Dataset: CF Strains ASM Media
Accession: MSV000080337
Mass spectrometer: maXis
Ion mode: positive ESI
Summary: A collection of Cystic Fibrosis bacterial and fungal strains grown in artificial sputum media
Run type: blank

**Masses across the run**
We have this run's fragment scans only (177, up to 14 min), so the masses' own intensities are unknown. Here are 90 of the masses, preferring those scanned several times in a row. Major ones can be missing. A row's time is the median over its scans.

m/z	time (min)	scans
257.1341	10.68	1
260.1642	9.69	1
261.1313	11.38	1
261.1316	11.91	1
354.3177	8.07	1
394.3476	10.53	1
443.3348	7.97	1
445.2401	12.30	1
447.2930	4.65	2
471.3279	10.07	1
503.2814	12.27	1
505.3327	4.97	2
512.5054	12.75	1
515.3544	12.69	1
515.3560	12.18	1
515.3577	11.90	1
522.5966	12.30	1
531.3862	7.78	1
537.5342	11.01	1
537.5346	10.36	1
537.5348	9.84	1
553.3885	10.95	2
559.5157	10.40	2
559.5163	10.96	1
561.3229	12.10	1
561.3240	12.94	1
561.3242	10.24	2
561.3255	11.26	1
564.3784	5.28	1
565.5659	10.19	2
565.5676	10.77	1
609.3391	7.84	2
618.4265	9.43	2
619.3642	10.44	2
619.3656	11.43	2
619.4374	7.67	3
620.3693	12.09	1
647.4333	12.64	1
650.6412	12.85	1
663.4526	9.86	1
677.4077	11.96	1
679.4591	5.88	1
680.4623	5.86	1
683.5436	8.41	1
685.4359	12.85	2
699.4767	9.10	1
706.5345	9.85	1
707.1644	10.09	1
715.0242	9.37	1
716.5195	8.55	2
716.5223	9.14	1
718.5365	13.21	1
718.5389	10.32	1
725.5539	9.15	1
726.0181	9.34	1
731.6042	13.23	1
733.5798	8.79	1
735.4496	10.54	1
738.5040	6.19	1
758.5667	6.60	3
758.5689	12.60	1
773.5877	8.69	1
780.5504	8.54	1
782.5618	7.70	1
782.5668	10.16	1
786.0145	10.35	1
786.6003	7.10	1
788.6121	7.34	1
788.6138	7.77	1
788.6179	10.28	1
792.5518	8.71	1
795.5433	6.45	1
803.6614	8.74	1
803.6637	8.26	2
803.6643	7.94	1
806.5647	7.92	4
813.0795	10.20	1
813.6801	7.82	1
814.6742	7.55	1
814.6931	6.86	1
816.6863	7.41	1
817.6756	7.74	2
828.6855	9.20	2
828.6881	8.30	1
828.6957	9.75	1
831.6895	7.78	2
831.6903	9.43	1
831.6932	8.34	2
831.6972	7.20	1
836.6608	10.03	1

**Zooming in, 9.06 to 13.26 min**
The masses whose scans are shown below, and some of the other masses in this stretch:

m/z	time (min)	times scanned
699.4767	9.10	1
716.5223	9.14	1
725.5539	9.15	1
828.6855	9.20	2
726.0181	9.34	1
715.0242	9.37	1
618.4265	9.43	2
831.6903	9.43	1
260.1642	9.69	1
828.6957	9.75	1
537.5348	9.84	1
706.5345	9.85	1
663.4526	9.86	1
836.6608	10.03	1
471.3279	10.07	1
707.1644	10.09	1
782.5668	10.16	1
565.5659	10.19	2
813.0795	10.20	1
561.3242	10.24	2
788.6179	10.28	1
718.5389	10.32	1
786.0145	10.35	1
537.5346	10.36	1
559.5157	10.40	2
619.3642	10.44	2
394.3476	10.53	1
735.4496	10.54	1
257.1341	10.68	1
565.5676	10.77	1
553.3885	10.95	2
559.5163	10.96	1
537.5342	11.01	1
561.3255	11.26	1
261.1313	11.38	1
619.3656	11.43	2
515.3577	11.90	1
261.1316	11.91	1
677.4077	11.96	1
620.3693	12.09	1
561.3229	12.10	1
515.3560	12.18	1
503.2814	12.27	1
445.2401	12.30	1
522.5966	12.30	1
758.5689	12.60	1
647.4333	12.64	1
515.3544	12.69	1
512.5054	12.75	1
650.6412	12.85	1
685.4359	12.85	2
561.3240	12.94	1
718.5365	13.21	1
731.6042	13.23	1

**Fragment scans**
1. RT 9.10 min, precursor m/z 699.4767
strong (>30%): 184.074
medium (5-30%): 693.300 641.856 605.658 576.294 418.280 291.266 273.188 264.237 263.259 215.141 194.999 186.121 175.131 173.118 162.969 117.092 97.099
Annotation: Low-mass fragments fit 117.092 C6H13O2+.

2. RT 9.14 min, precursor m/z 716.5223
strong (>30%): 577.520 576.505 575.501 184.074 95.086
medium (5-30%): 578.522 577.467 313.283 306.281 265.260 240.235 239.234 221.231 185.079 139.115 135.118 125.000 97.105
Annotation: The ion is C39H75NO8P+. Confidence 0.99.
Peak assignments:
  95.086 C7H11+
  125.000 C2H6O4P+
  306.281 C20H36NO+
  575.501 C37H67O4+
  577.520 C37H69O4+

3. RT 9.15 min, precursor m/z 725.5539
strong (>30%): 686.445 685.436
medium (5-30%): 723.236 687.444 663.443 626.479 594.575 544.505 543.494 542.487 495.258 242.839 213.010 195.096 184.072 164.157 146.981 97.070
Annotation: Ion formula probably C41H78N2O6P+. This scan alone may not settle the call. Some main peaks are unassigned, so the spectrum may be mixed.

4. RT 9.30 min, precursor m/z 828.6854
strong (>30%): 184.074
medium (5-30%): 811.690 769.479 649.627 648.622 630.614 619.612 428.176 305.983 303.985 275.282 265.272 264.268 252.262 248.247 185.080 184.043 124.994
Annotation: Level 3: PC O-40:2 | C48H94NO7P | [M+H]+.
Peak assignments:
  264.268 C18H34N+
  649.627 C46H81O+

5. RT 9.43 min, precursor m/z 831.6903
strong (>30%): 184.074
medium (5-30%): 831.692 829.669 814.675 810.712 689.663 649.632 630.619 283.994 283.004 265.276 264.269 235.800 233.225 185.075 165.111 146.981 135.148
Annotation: Ion formula probably C47H96N2O7P+. This scan alone may not settle the call. Confidence 0.70.
Peak assignments:
  233.225 C17H29+
  264.269 C18H34N+
  630.619 C42H80NO2+
  649.632 C46H81O+
  814.675 C47H93NO7P+
  831.692 C47H96N2O7P+ (precursor)

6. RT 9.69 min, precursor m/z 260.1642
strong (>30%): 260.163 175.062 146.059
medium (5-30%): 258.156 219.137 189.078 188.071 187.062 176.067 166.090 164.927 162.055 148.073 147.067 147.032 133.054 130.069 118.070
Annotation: C16H22NO2+; most likely C16H21NO2 as [M+H]+. No structure assigned. Confidence 0.98. Likely class: Quinolines and derivatives.
Ranked candidates for C16H21NO2 [M+H]+:
  2-heptyl-3-hydroxy-4(1H)-Quinolone, CCCCCCCc1nc2ccccc2c(O)c1O, p=0.21
  something else, p=0.79
Peak assignments:
  146.059 C9H8NO+
  162.055 C9H8NO2+
  188.071 C11H10NO2+
  219.137 C14H19O2+

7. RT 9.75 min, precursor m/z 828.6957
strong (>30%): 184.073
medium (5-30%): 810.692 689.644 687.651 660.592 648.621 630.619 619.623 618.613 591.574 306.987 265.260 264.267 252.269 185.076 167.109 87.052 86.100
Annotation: C47H95N3O6P+; most likely C47H91N2O6P as [M+NH4]+. No structure assigned. Confidence 0.74.
Peak assignments:
  252.269 C17H34N+
  264.267 C18H34N+
  810.692 C47H93N3O5P+

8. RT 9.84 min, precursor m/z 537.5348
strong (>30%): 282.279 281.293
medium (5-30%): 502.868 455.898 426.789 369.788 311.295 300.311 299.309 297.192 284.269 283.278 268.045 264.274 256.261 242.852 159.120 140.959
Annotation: Ion formula probably C34H69N2O2+.

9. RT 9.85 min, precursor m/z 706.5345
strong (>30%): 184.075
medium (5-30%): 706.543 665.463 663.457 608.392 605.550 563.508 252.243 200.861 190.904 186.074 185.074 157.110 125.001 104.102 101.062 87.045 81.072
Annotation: Ion formula probably C38H77NO8P+. Confidence 0.81. Likely class: Glycerophospholipids.
Peak assignments:
  87.045 C4H7O2+
  563.508 C36H67O4+
  706.543 C38H77NO8P+ (precursor)

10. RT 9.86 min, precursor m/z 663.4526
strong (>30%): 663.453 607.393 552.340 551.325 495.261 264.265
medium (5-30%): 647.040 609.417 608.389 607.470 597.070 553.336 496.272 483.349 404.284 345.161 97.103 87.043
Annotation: [M+H]+ of C42H63O4P; a weak lead is Tris(2,4-di-tert-butylphenyl)phosphate, CC(C)(C)c1ccc(OP(=O)(Oc2ccc(C(C)(C)C)cc2C(C)(C)C)Oc2ccc(C(C)(C)C)cc2C(C)(C)C)c(C(C)(C)C)c1 or something close to it.

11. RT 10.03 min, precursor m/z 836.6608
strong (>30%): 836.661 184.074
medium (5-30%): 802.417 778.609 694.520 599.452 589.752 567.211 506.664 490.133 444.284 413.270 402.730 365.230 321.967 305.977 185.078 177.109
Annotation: Ion formula probably C49H91NO7P+. This scan alone may not settle the call.

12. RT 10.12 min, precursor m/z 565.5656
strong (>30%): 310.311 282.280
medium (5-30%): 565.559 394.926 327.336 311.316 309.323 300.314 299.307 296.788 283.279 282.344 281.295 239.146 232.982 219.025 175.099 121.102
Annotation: [M+H]+ of C36H72N2O2; probably N-[2-(hexadecanoylamino)ethyl]octadecanamide, CCCCCCCCCCCCCCCCCC(=O)NCCNC(=O)CCCCCCCCCCCCCCC or a near isomer. Confidence 0.74. Likely class: Fatty Acyls.
Peak assignments:
  121.102 C9H13+
  281.295 C18H37N2+
  282.280 C18H36NO+
  299.307 C18H39N2O+
  310.311 C20H40NO+
  327.336 C20H43N2O+

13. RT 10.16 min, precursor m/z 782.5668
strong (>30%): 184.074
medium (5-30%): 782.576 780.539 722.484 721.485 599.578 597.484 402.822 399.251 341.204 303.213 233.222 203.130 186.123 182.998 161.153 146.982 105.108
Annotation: Probably PC 36:4, C44H80NO8P, as [M+H]+. Confidence 0.90.
Peak assignments:
  161.153 C9H21O2+
  203.130 C10H19O4+
  303.213 C23H27+
  599.578 C41H75O2+
  782.576 C44H81NO8P+ (precursor)

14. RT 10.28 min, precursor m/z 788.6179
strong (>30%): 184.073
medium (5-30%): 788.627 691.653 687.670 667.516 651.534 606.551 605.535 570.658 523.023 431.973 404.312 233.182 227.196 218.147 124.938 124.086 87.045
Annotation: Level 3: PC 36:1 | C44H86NO8P | [M+H]+.
Peak assignments:
  87.045 C4H7O2+

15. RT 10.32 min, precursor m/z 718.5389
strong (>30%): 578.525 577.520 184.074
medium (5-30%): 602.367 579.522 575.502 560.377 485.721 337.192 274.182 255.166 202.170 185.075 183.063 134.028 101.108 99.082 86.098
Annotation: The ion is C39H77NO8P+. Confidence 0.99. Likely class: Glycerophospholipids.
Peak assignments:
  99.082 C6H11O+
  274.182 C17H24NO2+
  337.192 C19H30O3P+
  575.502 C37H67O4+
  577.520 C37H69O4+
  578.525 C33H73NO4P+

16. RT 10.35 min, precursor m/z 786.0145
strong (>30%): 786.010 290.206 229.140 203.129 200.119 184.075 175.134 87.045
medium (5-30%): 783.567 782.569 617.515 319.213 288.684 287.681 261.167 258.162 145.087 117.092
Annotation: Low-mass fragments fit 117.092 C6H13O2+, 87.045 C4H7O2+.

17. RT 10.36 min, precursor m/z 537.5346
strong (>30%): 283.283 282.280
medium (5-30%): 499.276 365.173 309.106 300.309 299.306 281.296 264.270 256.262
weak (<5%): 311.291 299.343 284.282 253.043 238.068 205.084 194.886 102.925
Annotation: C34H69N2O2+; most likely C34H68N2O2 as [M+H]+. No structure assigned. This scan alone may not settle the call. Confidence 0.70.
Ranked candidates for C34H68N2O2 [M+H]+:
  N-[2-(hexadecanoylamino)ethyl]hexadecanamide, CCCCCCCCCCCCCCCC(=O)NCCNC(=O)CCCCCCCCCCCCCCC, p=0.24
  something else, p=0.76
Peak assignments:
  256.262 C16H34NO+
  264.270 C18H34N+
  281.296 C18H37N2+
  282.280 C18H36NO+
  299.306 C18H39N2O+

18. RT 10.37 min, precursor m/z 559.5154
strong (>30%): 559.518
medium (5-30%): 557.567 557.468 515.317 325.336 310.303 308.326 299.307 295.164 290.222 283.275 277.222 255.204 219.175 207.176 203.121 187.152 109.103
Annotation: Appears at about the same time as scan 17, and the two masses fit one molecule, C34H68N2O2, as [M+H]+ there and [M+Na]+ here. The ion is then C34H68N2NaO2+.

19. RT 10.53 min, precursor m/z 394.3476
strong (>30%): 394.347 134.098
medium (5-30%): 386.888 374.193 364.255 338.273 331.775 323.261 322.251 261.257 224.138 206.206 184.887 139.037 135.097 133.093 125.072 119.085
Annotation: Ion formula probably C28H44N+. Confidence 0.65. Likely class: Benzene and substituted derivatives.
Ranked candidates for C28H43N [M+H]+:
  DODPA, CC(C)(C)CC(C)(C)c1ccc(Nc2ccc(C(C)(C)CC(C)(C)C)cc2)cc1, p=0.19
  something else, p=0.81
Peak assignments:
  119.085 C9H11+
  134.098 C9H12N+
  261.257 C19H33+
  322.251 C23H32N+
  394.347 C28H44N+ (precursor)

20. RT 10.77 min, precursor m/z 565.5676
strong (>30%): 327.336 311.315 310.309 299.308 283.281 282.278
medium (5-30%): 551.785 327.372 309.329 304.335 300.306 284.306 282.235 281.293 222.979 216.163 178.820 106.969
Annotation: Ion formula probably C36H73N2O2+. Confidence 0.57.
Ranked candidates for C36H72N2O2 [M+H]+:
  N-[2-(hexadecanoylamino)ethyl]octadecanamide, CCCCCCCCCCCCCCCCCC(=O)NCCNC(=O)CCCCCCCCCCCCCCC, p=0.20
  N-[4-(hexadecanoylamino)butyl]hexadecanamide, CCCCCCCCCCCCCCCC(=O)NCCCCNC(=O)CCCCCCCCCCCCCCC, p=0.11
  something else, p=0.69
Peak assignments:
  281.293 C18H37N2+
  282.278 C18H36NO+
  309.329 C20H41N2+
  310.309 C20H40NO+
  327.336 C20H43N2O+
  327.372 C21H47N2+

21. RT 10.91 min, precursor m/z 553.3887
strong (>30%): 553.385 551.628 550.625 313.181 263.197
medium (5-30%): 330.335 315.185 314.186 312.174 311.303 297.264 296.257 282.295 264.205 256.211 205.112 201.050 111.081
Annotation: Ion formula probably C30H58NaO5S+. This scan alone may not settle the call.

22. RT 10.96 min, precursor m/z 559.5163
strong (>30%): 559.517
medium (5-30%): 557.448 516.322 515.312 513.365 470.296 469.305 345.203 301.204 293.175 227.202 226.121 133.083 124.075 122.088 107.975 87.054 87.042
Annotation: Ion formula probably C34H68N2NaO2+. Another ion of the same compound would help confirm this.

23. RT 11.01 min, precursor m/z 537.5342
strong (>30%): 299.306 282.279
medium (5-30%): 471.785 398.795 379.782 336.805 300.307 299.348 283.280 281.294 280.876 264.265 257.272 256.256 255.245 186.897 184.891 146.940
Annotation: C34H69N2O2+; most likely C34H68N2O2 as [M+H]+. No structure assigned. Confidence 0.74. Likely class: Fatty Acyls.
Ranked candidates for C34H68N2O2 [M+H]+:
  N-[2-(hexadecanoylamino)ethyl]hexadecanamide, CCCCCCCCCCCCCCCC(=O)NCCNC(=O)CCCCCCCCCCCCCCC, p=0.38
  2-hexyl-N-[2-(2-hexyldecanoylamino)ethyl]decanamide, CCCCCCCCC(CCCCCC)C(=O)NCCNC(=O)C(CCCCCC)CCCCCCCC, p=0.05
  something else, p=0.57
Peak assignments:
  255.245 C15H31N2O+
  281.294 C18H37N2+
  282.279 C18H36NO+
  299.306 C18H39N2O+

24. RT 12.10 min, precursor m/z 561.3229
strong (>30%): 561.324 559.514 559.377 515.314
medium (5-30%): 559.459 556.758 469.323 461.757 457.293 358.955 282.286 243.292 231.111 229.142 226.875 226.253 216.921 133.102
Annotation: Mass differences fit CH2O2 to 515.314. Low-mass fragments fit 133.102 C10H13+.

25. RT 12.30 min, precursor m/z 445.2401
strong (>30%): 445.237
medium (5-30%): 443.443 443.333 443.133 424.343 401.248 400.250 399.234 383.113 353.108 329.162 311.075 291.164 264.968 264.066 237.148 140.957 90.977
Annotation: Mass differences fit CO2 to 401.248, CH2O2 to 399.234.

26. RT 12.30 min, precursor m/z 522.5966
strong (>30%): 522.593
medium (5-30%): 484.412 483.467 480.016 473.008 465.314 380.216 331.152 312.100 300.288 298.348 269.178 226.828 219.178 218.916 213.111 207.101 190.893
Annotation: Ion formula probably C36H76N+.

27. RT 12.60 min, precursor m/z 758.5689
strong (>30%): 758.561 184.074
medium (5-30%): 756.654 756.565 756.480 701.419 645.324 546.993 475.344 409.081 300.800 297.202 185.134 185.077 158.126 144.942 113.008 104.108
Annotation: PC 34:2, C42H80NO8P, [M+H]+; phosphatidylcholine by its class-specific fragments.
Peak assignments:
  104.108 C5H14NO+
  185.134 C14H17+
  758.561 C42H81NO8P+ (precursor)

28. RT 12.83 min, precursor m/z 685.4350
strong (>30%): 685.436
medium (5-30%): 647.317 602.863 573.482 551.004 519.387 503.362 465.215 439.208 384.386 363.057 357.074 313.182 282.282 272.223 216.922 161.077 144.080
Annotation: The ion is C42H63NaO4P+. Another ion of the same compound would help confirm this.

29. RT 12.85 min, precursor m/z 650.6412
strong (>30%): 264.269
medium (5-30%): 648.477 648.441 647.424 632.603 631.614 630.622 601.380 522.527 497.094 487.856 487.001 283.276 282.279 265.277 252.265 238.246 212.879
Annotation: [M+H]+ of Cer 18:1;O2/24:0, C42H83NO3 (rule-based lipid annotation).
Peak assignments:
  264.269 C18H34N+
  282.279 C18H36NO+
  522.527 C34H68NO2+

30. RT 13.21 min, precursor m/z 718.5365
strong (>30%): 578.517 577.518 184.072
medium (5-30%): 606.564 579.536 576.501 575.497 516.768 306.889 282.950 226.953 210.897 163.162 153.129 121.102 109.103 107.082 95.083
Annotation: The ion is C39H77NO8P+. Confidence 0.98. Likely class: Glycerophospholipids.
Peak assignments:
  121.102 C9H13+
  576.501 C36H66NO4+
  577.518 C37H69O4+
  578.517 C36H68NO4+
  579.536 C37H71O4+

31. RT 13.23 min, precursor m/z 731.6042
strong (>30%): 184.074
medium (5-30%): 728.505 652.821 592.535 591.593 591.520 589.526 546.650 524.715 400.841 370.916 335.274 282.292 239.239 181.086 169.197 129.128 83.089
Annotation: SM 36:1;O2, C41H83N2O6P, [M+H]+; sphingomyelin by its class-specific fragments. Only the total of carbons and double bonds is known.
Peak assignments:
  129.128 C8H17O+
  181.086 C10H13O3+
  239.239 C16H31O+
  335.274 C25H35+
  591.520 C33H72N2O4P+

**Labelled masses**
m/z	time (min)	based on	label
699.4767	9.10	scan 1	no label
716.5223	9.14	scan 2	C39H75NO8P+
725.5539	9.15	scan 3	tentatively C41H78N2O6P+ (the spectrum may be mixed)
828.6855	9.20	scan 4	PC O-40:2, C48H94NO7P [M+H]+
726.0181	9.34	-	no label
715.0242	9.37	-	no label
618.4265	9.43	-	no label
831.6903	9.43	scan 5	tentatively C47H96N2O7P+
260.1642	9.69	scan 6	probably C16H21NO2 [M+H]+
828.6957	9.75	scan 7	probably C47H91N2O6P [M+NH4]+
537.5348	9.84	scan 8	tentatively C34H69N2O2+
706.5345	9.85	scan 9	tentatively C38H77NO8P+
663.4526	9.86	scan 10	tentatively Tris(2,4-di-tert-butylphenyl)phosphate or an isomer, C42H63O4P [M+H]+, usually a lab contaminant
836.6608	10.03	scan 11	tentatively C49H91NO7P+
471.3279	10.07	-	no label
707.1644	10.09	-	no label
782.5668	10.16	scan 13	likely PC 36:4, C44H80NO8P [M+H]+
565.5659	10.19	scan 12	likely N-[2-(hexadecanoylamino)ethyl]octadecanamide or an isomer, C36H72N2O2 [M+H]+, usually a lab contaminant
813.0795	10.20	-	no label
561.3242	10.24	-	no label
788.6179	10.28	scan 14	PC 36:1, C44H86NO8P [M+H]+
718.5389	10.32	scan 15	C39H77NO8P+
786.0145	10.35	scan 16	no label
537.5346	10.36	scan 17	probably C34H68N2O2 [M+H]+
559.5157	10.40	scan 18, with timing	probably [M+Na]+ of the molecule that gives 537.5346 (C34H68N2O2)
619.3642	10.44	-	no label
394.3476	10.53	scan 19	tentatively C28H44N+
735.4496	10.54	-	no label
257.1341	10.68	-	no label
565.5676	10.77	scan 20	tentatively C36H73N2O2+
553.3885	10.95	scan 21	tentatively C30H58NaO5S+
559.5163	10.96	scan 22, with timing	probably [M+Na]+ of the molecule that gives 537.5342 (C34H68N2O2)
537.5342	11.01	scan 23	probably C34H68N2O2 [M+H]+
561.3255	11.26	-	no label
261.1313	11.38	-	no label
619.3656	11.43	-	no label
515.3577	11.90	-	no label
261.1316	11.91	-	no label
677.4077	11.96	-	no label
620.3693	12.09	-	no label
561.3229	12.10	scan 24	no label
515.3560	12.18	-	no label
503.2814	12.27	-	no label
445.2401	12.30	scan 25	no label
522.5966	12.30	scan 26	tentatively C36H76N+
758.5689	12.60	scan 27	PC 34:2, C42H80NO8P [M+H]+
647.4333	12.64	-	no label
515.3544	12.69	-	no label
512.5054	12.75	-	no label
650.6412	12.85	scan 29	Cer 18:1;O2/24:0, C42H83NO3 [M+H]+
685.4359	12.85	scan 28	probably C42H63NaO4P+
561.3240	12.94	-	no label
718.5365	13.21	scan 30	C39H77NO8P+
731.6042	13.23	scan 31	SM 36:1;O2, C41H83N2O6P [M+H]+

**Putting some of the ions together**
- At 10.36 min, 2 masses probably come from one molecule, C34H68N2O2: 537.5346 [M+H]+ and 559.5157 [M+Na]+.
- At 11.01 min, 2 masses probably come from one molecule, C34H68N2O2: 537.5342 [M+H]+ and 559.5163 [M+Na]+.